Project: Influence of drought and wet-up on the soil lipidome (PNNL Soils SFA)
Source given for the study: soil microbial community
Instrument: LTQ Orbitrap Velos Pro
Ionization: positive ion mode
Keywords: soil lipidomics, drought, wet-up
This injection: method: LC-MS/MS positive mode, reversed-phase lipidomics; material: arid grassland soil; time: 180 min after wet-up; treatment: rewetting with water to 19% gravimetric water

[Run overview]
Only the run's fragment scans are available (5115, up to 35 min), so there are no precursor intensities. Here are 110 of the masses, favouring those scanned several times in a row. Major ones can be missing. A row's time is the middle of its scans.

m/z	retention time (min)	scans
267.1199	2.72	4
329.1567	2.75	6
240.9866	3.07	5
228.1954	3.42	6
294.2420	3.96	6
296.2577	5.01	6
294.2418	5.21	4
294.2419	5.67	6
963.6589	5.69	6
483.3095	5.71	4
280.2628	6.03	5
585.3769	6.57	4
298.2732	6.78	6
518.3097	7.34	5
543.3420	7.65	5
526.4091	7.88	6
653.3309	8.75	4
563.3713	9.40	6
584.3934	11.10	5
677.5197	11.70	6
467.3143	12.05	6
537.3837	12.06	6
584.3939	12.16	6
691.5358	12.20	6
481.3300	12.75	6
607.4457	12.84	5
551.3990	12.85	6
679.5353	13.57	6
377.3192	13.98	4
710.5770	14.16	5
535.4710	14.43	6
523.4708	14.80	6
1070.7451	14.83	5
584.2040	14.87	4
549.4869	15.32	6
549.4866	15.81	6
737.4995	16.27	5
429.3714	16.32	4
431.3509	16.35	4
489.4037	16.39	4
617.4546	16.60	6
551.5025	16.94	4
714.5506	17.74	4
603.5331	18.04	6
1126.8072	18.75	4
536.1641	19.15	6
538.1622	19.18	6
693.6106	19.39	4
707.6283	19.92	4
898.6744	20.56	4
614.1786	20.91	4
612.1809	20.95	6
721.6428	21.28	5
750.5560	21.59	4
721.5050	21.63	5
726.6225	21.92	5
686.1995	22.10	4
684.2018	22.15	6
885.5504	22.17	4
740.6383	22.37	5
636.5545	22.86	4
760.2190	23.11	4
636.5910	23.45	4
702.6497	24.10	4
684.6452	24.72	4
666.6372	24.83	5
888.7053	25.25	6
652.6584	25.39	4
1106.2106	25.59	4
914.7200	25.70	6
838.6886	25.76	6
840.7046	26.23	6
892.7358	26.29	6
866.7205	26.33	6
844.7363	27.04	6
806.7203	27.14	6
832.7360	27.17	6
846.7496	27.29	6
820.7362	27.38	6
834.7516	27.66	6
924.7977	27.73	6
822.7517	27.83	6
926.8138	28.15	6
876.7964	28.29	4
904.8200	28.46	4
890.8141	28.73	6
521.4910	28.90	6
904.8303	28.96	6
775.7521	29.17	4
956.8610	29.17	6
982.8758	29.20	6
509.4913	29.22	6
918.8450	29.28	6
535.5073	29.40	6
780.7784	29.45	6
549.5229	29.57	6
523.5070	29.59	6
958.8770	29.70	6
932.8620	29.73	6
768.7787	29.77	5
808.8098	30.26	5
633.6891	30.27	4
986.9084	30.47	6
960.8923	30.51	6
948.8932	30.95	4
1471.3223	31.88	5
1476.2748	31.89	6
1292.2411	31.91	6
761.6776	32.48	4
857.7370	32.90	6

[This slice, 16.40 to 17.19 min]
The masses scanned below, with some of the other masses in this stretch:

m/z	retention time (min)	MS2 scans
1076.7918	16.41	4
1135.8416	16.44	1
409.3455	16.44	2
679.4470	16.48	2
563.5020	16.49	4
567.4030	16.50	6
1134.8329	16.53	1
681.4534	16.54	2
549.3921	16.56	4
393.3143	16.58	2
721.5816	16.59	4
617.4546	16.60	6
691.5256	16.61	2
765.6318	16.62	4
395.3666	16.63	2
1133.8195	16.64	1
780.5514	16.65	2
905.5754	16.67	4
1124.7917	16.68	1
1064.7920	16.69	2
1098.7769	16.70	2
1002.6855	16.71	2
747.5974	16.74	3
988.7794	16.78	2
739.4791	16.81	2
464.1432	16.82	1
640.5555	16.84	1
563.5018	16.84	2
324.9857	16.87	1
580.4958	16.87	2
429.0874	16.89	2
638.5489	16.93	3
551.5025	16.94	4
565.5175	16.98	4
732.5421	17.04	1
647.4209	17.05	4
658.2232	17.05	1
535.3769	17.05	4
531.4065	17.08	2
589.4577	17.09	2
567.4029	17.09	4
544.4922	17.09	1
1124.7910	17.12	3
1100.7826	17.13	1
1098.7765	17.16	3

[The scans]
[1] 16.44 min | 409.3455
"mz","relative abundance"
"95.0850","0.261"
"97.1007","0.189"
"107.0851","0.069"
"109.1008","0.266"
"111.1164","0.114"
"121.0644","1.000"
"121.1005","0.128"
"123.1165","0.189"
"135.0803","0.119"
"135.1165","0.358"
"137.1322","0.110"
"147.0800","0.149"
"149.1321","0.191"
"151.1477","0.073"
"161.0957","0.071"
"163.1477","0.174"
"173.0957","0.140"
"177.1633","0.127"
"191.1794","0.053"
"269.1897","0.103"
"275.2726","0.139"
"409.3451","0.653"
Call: Composition C29H45O+; not identified further. Likely class: Steroids and steroid derivatives.
Fragment ions:
  m/z 409.3451 precursor
  m/z 275.2726 C20H35+
  m/z 269.1897 C19H25O+
  m/z 191.1794 C14H23+
  m/z 177.1633 C13H21+
  m/z 173.0957 C12H13O+
  m/z 163.1477 C12H19+
  m/z 161.0957 C11H13O+
  m/z 151.1477 C11H19+
  m/z 149.1321 C11H17+
  m/z 147.0800 C10H11O+
  m/z 137.1322 C10H17+
  m/z 135.1165 C10H15+
  m/z 135.0803 C9H11O+
  m/z 123.1165 C9H15+
  m/z 121.1005 C9H13+
  m/z 121.0644 C8H9O+
  m/z 111.1164 C8H15+
  m/z 109.1008 C8H13+
  m/z 107.0851 C8H11+
  m/z 97.1007 C7H13+
  m/z 95.0850 C7H11+

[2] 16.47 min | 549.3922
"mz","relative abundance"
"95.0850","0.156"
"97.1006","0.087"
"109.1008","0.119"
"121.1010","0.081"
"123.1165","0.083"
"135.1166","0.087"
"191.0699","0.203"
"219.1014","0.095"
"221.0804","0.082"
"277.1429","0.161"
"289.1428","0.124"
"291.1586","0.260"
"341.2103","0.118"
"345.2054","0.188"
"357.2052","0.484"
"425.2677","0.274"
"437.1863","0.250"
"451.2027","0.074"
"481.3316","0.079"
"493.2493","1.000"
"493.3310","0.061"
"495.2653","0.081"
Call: Best ion formula, uncertain: C36H53O4+.
Fragment ions:
  m/z 493.3310 C32H45O4+ loss of C4H8
  m/z 481.3316 C31H45O4+ loss of C5H8
  m/z 425.2677 C27H37O4+
  m/z 357.2052 C22H29O4+
  m/z 345.2054 C21H29O4+
  m/z 341.2103 C22H29O3+
  m/z 291.1586 C17H23O4+
  m/z 289.1428 C17H21O4+
  m/z 277.1429 C16H21O4+
  m/z 221.0804 C12H13O4+
  m/z 219.1014 C13H15O3+
  m/z 191.0699 C11H11O3+
  m/z 135.1166 C10H15+
  m/z 123.1165 C9H15+
  m/z 121.1010 C9H13+
  m/z 109.1008 C8H13+
  m/z 97.1006 C7H13+
  m/z 95.0850 C7H11+

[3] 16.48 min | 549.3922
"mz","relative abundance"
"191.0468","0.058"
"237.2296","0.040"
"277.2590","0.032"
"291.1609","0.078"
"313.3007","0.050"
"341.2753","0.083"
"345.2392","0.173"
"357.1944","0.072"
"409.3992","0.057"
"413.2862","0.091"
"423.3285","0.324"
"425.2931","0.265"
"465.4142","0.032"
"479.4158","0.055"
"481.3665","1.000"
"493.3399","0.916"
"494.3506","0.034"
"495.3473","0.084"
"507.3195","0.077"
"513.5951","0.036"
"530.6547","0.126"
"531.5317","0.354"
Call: Best ion formula, uncertain: C36H53O4+. This scan alone may not settle the call.

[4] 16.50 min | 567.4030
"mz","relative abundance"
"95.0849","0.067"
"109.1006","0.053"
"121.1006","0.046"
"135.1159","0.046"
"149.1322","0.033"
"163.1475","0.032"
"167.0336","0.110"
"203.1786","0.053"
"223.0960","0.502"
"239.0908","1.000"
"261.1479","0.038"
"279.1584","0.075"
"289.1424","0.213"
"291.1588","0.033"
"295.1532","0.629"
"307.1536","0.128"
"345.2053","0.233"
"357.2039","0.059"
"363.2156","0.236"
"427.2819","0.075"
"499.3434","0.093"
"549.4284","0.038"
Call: Tentatively Furoadhyperforin B, CCC(C)C(=O)C12C(=O)C3=C(OC(C(C)(C)O)C3)C(CC=C(C)C)(CC(CC=C(C)C)C1(C)CCC=C(C)C)C2=O or a related isomer (C36H54O5, [M+H]+). Likely class: Prenol lipids.
Fragment ions:
  m/z 427.2819 C27H39O4+
  m/z 363.2156 C21H31O5+
  m/z 357.2039 C22H29O4+
  m/z 345.2053 C21H29O4+
  m/z 307.1536 C17H23O5+
  m/z 295.1532 C16H23O5+
  m/z 289.1424 C17H21O4+
  m/z 279.1584 C16H23O4+
  m/z 239.0908 C12H15O5+
  m/z 223.0960 C12H15O4+
  m/z 203.1786 C15H23+
  m/z 167.0336 C8H7O4+
  m/z 135.1159 C10H15+
  m/z 121.1006 C9H13+
  m/z 109.1006 C8H13+
  m/z 95.0849 C7H11+

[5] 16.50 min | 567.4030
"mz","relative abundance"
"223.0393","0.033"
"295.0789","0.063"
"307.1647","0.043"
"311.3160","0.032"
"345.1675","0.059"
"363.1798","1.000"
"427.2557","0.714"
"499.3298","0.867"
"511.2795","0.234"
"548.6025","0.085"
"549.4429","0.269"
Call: Composition C36H55O5+; not identified further. This scan alone may not settle the call. Much of the strong signal is not assigned to this ion.

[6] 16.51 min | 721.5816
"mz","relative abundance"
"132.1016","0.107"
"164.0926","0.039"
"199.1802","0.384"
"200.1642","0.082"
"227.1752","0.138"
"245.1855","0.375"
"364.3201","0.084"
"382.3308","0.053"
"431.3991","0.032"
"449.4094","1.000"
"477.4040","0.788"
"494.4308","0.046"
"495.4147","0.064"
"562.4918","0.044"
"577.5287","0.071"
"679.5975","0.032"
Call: By mass alone: 132.1016 C6H14NO2+. Candidate ion formulas, none certain: C39H82N2O7P+, score 0.21. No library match.

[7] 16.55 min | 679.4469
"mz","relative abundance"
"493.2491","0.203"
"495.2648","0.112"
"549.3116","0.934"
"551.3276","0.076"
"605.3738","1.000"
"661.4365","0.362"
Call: Precursor loses H2O to 661.4365. Candidate ion formulas, none certain: C42H64O5P+, score 0.45; C49H59O2+, score 0.29; C32H63N4O11+, score 0.21. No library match.

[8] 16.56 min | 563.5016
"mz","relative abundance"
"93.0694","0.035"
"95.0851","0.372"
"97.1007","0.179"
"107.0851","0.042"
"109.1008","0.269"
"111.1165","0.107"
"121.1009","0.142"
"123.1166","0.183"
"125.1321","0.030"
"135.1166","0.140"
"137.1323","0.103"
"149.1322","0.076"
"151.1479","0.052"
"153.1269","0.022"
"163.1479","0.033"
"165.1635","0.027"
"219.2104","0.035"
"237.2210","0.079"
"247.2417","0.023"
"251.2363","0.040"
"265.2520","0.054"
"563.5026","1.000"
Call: Composition C36H67O4+; not identified further.
Fragment ions:
  m/z 563.5026 precursor
  m/z 265.2520 C18H33O+
  m/z 251.2363 C17H31O+
  m/z 247.2417 C18H31+
  m/z 237.2210 C16H29O+
  m/z 219.2104 C16H27+
  m/z 165.1635 C12H21+
  m/z 163.1479 C12H19+
  m/z 153.1269 C10H17O+
  m/z 151.1479 C11H19+
  m/z 149.1322 C11H17+
  m/z 137.1323 C10H17+
  m/z 135.1166 C10H15+
  m/z 125.1321 C9H17+
  m/z 123.1166 C9H15+
  m/z 121.1009 C9H13+
  m/z 111.1165 C8H15+
  m/z 109.1008 C8H13+
  m/z 107.0851 C8H11+
  m/z 97.1007 C7H13+
  m/z 95.0851 C7H11+
  m/z 93.0694 C7H9+

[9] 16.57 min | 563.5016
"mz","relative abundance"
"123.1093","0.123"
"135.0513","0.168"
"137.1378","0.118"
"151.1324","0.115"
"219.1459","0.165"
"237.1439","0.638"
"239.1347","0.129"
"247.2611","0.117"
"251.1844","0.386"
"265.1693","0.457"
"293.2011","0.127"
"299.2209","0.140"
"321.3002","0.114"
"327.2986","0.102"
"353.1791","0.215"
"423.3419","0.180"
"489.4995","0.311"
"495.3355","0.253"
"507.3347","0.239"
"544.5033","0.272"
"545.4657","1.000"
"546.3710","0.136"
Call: Best ion formula, uncertain: C36H67O4+. This scan alone may not settle the call.

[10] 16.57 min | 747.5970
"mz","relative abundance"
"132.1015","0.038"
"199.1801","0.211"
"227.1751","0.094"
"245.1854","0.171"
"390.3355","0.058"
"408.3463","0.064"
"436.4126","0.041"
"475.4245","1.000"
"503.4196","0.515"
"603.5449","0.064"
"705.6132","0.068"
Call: Candidate ion formulas, none certain: C41H84N2O7P+, score 0.39; C43H79N4O6+, score 0.18. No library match.

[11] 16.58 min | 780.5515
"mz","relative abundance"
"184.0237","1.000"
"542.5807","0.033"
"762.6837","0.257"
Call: C44H79NO8P+; most likely C44H78NO8P as [M+H]+. No structure assigned. Likely class: Glycerophospholipids. This scan alone may not settle the call.
Fragment ions:
  m/z 184.0237 C7H6NO5+

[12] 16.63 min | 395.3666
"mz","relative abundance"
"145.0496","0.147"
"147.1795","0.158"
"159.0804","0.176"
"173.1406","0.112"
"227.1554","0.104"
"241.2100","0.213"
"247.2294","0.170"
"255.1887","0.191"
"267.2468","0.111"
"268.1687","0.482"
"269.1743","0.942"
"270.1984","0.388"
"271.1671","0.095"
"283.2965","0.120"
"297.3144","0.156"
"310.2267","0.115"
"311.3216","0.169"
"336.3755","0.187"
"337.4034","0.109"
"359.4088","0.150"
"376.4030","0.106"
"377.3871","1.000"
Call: Best ion formula, uncertain: C29H47+. This scan alone may not settle the call. Much of the strong signal is not assigned to this ion.

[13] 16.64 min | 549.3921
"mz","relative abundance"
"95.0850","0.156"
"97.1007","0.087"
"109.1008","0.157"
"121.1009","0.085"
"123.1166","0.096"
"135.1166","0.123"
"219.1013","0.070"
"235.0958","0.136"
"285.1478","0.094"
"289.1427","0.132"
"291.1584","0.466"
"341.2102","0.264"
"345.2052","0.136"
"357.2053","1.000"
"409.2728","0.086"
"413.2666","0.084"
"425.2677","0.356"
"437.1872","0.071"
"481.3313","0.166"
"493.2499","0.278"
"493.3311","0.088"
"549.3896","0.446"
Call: Best ion formula, uncertain: C36H53O4+. Likely class: Prenol lipids.
Fragment ions:
  m/z 549.3896 precursor
  m/z 493.3311 C32H45O4+ loss of C4H8
  m/z 481.3313 C31H45O4+ loss of C5H8
  m/z 425.2677 C27H37O4+
  m/z 413.2666 C26H37O4+
  m/z 409.2728 C27H37O3+
  m/z 357.2053 C22H29O4+
  m/z 345.2052 C21H29O4+
  m/z 341.2102 C22H29O3+
  m/z 291.1584 C17H23O4+
  m/z 289.1427 C17H21O4+
  m/z 285.1478 C18H21O3+
  m/z 235.0958 C13H15O4+
  m/z 219.1013 C13H15O3+
  m/z 135.1166 C10H15+
  m/z 123.1166 C9H15+
  m/z 121.1009 C9H13+
  m/z 109.1008 C8H13+
  m/z 97.1007 C7H13+
  m/z 95.0850 C7H11+

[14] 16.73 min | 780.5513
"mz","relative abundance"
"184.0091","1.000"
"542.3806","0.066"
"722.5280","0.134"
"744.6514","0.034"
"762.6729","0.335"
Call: Best ion formula, uncertain: C44H79NO8P+.

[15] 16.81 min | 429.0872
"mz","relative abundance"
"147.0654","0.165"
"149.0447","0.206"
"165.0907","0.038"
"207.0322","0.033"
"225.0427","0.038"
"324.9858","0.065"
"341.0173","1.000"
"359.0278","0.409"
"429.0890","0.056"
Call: Reads as siloxane background ion.

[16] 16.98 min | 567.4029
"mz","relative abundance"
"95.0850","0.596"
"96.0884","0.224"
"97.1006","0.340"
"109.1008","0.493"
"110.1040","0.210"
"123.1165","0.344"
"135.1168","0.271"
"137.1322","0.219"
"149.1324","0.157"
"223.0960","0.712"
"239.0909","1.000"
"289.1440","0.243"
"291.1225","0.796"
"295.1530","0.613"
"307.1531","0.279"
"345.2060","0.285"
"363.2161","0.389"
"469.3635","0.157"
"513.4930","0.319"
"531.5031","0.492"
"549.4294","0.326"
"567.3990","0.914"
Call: C36H55O5+; most likely C36H54O5 as [M+H]+. No structure assigned. Likely class: Prenol lipids.
Fragment ions:
  m/z 567.3990 precursor
  m/z 363.2161 C21H31O5+
  m/z 345.2060 C21H29O4+
  m/z 307.1531 C17H23O5+
  m/z 295.1530 C16H23O5+
  m/z 291.1225 C16H19O5+
  m/z 239.0909 C12H15O5+
  m/z 223.0960 C12H15O4+
  m/z 149.1324 C11H17+
  m/z 137.1322 C10H17+
  m/z 135.1168 C10H15+
  m/z 123.1165 C9H15+
  m/z 109.1008 C8H13+
  m/z 97.1006 C7H13+
  m/z 95.0850 C7H11+

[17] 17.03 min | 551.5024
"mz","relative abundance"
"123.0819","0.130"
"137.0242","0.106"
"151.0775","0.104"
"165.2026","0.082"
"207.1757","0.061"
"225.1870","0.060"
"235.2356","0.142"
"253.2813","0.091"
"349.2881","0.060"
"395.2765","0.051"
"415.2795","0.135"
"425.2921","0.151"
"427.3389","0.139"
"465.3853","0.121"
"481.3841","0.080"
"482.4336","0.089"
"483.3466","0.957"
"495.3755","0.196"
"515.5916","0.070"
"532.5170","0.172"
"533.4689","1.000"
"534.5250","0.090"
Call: Composition C35H67O4+; not identified further. This scan alone may not settle the call.

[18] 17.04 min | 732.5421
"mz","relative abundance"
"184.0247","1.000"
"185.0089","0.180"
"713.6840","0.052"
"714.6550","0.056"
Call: Best ion formula, uncertain: C40H77NO8P+. The selected precursor is its M+2 isotope peak.

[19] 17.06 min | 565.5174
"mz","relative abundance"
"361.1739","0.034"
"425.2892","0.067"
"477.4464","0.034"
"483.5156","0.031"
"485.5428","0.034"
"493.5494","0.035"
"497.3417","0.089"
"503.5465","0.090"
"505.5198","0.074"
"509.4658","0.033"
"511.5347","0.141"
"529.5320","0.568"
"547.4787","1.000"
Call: Best ion formula, uncertain: C36H69O4+. Much of the strong signal is not assigned to this ion.

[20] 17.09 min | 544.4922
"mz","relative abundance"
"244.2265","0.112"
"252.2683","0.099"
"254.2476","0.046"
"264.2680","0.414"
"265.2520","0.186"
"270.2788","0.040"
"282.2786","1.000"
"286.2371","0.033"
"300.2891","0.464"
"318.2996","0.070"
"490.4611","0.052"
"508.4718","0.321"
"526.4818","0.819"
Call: A weak lead: Cer 32:0;O4, C32H65NO5, [M+H]+.
Fragment ions:
  m/z 526.4818 C32H64NO4+ loss of H2O
  m/z 508.4718 C32H62NO3+ loss of 2 H2O
  m/z 490.4611 C32H60NO2+ loss of 3 H2O
  m/z 318.2996 C18H40NO3+
  m/z 300.2891 C18H38NO2+
  m/z 282.2786 C18H36NO+
  m/z 265.2520 C18H33O+
  m/z 264.2680 C18H34N+
  m/z 254.2476 C16H32NO+
  m/z 252.2683 C17H34N+
  m/z 244.2265 C14H30NO2+

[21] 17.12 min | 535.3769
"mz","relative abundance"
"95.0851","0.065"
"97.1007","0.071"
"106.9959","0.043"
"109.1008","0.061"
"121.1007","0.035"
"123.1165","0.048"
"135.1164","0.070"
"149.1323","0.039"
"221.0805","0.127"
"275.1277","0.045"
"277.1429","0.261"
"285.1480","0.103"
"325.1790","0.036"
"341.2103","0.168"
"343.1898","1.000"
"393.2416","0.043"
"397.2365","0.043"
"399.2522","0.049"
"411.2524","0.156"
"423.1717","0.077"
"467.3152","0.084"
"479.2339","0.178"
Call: Best ion formula, uncertain: C35H51O4+. Likely class: Prenol lipids.
Fragment ions:
  m/z 467.3152 C30H43O4+ loss of C5H8
  m/z 411.2524 C26H35O4+
  m/z 399.2522 C25H35O4+
  m/z 397.2365 C25H33O4+
  m/z 393.2416 C26H33O3+
  m/z 343.1898 C21H27O4+
  m/z 341.2103 C22H29O3+
  m/z 285.1480 C18H21O3+
  m/z 277.1429 C16H21O4+
  m/z 275.1277 C16H19O4+
  m/z 221.0805 C12H13O4+
  m/z 135.1164 C10H15+
  m/z 123.1165 C9H15+
  m/z 109.1008 C8H13+
  m/z 97.1007 C7H13+
  m/z 95.0851 C7H11+

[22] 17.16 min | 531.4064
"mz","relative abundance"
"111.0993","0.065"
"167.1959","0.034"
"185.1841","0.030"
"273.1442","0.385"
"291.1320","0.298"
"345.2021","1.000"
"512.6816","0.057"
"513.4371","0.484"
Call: Best ion formula, uncertain: C30H59O5S+. This scan alone may not settle the call. Much of the strong signal is not assigned to this ion.

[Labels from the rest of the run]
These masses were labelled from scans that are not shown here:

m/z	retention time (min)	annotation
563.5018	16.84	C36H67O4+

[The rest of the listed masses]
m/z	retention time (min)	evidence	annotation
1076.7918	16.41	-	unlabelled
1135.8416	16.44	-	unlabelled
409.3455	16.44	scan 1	C29H45O+
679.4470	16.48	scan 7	unlabelled
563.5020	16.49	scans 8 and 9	C36H67O4+
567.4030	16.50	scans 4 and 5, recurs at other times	tentatively Furoadhyperforin B or an isomer, C36H54O5 [M+H]+ (perhaps background, or a peak's tail)
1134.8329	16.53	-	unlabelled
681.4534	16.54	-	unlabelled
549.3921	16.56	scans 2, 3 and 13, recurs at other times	tentatively C36H53O4+ (perhaps background, or a peak's tail)
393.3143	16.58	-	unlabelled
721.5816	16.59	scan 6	unlabelled
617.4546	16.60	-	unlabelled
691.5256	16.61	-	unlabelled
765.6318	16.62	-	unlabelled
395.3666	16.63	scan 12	tentatively C29H47+ (the spectrum may be mixed)
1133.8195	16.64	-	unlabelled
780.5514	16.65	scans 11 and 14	probably C44H78NO8P [M+H]+
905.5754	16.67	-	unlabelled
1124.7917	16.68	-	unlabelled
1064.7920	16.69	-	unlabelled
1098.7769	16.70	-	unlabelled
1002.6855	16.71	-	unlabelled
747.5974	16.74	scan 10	unlabelled
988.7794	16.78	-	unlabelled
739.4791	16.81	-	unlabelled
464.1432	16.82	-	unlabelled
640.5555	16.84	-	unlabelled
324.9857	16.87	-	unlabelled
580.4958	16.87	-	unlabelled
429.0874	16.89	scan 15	probably a siloxane background ion
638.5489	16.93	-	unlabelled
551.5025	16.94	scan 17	probably C35H67O4+
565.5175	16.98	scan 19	tentatively C36H69O4+ (the spectrum may be mixed)
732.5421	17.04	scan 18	perhaps an isotope peak of C40H77NO8P+
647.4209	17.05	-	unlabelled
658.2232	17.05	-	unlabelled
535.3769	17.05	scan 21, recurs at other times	tentatively C35H51O4+ (perhaps background, or a peak's tail)
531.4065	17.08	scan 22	tentatively C30H59O5S+ (the spectrum may be mixed)
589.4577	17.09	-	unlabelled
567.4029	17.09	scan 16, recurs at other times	probably C36H54O5 [M+H]+ (perhaps background, or a peak's tail)
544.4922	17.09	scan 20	tentatively Cer 32:0;O4, C32H65NO5 [M+H]+
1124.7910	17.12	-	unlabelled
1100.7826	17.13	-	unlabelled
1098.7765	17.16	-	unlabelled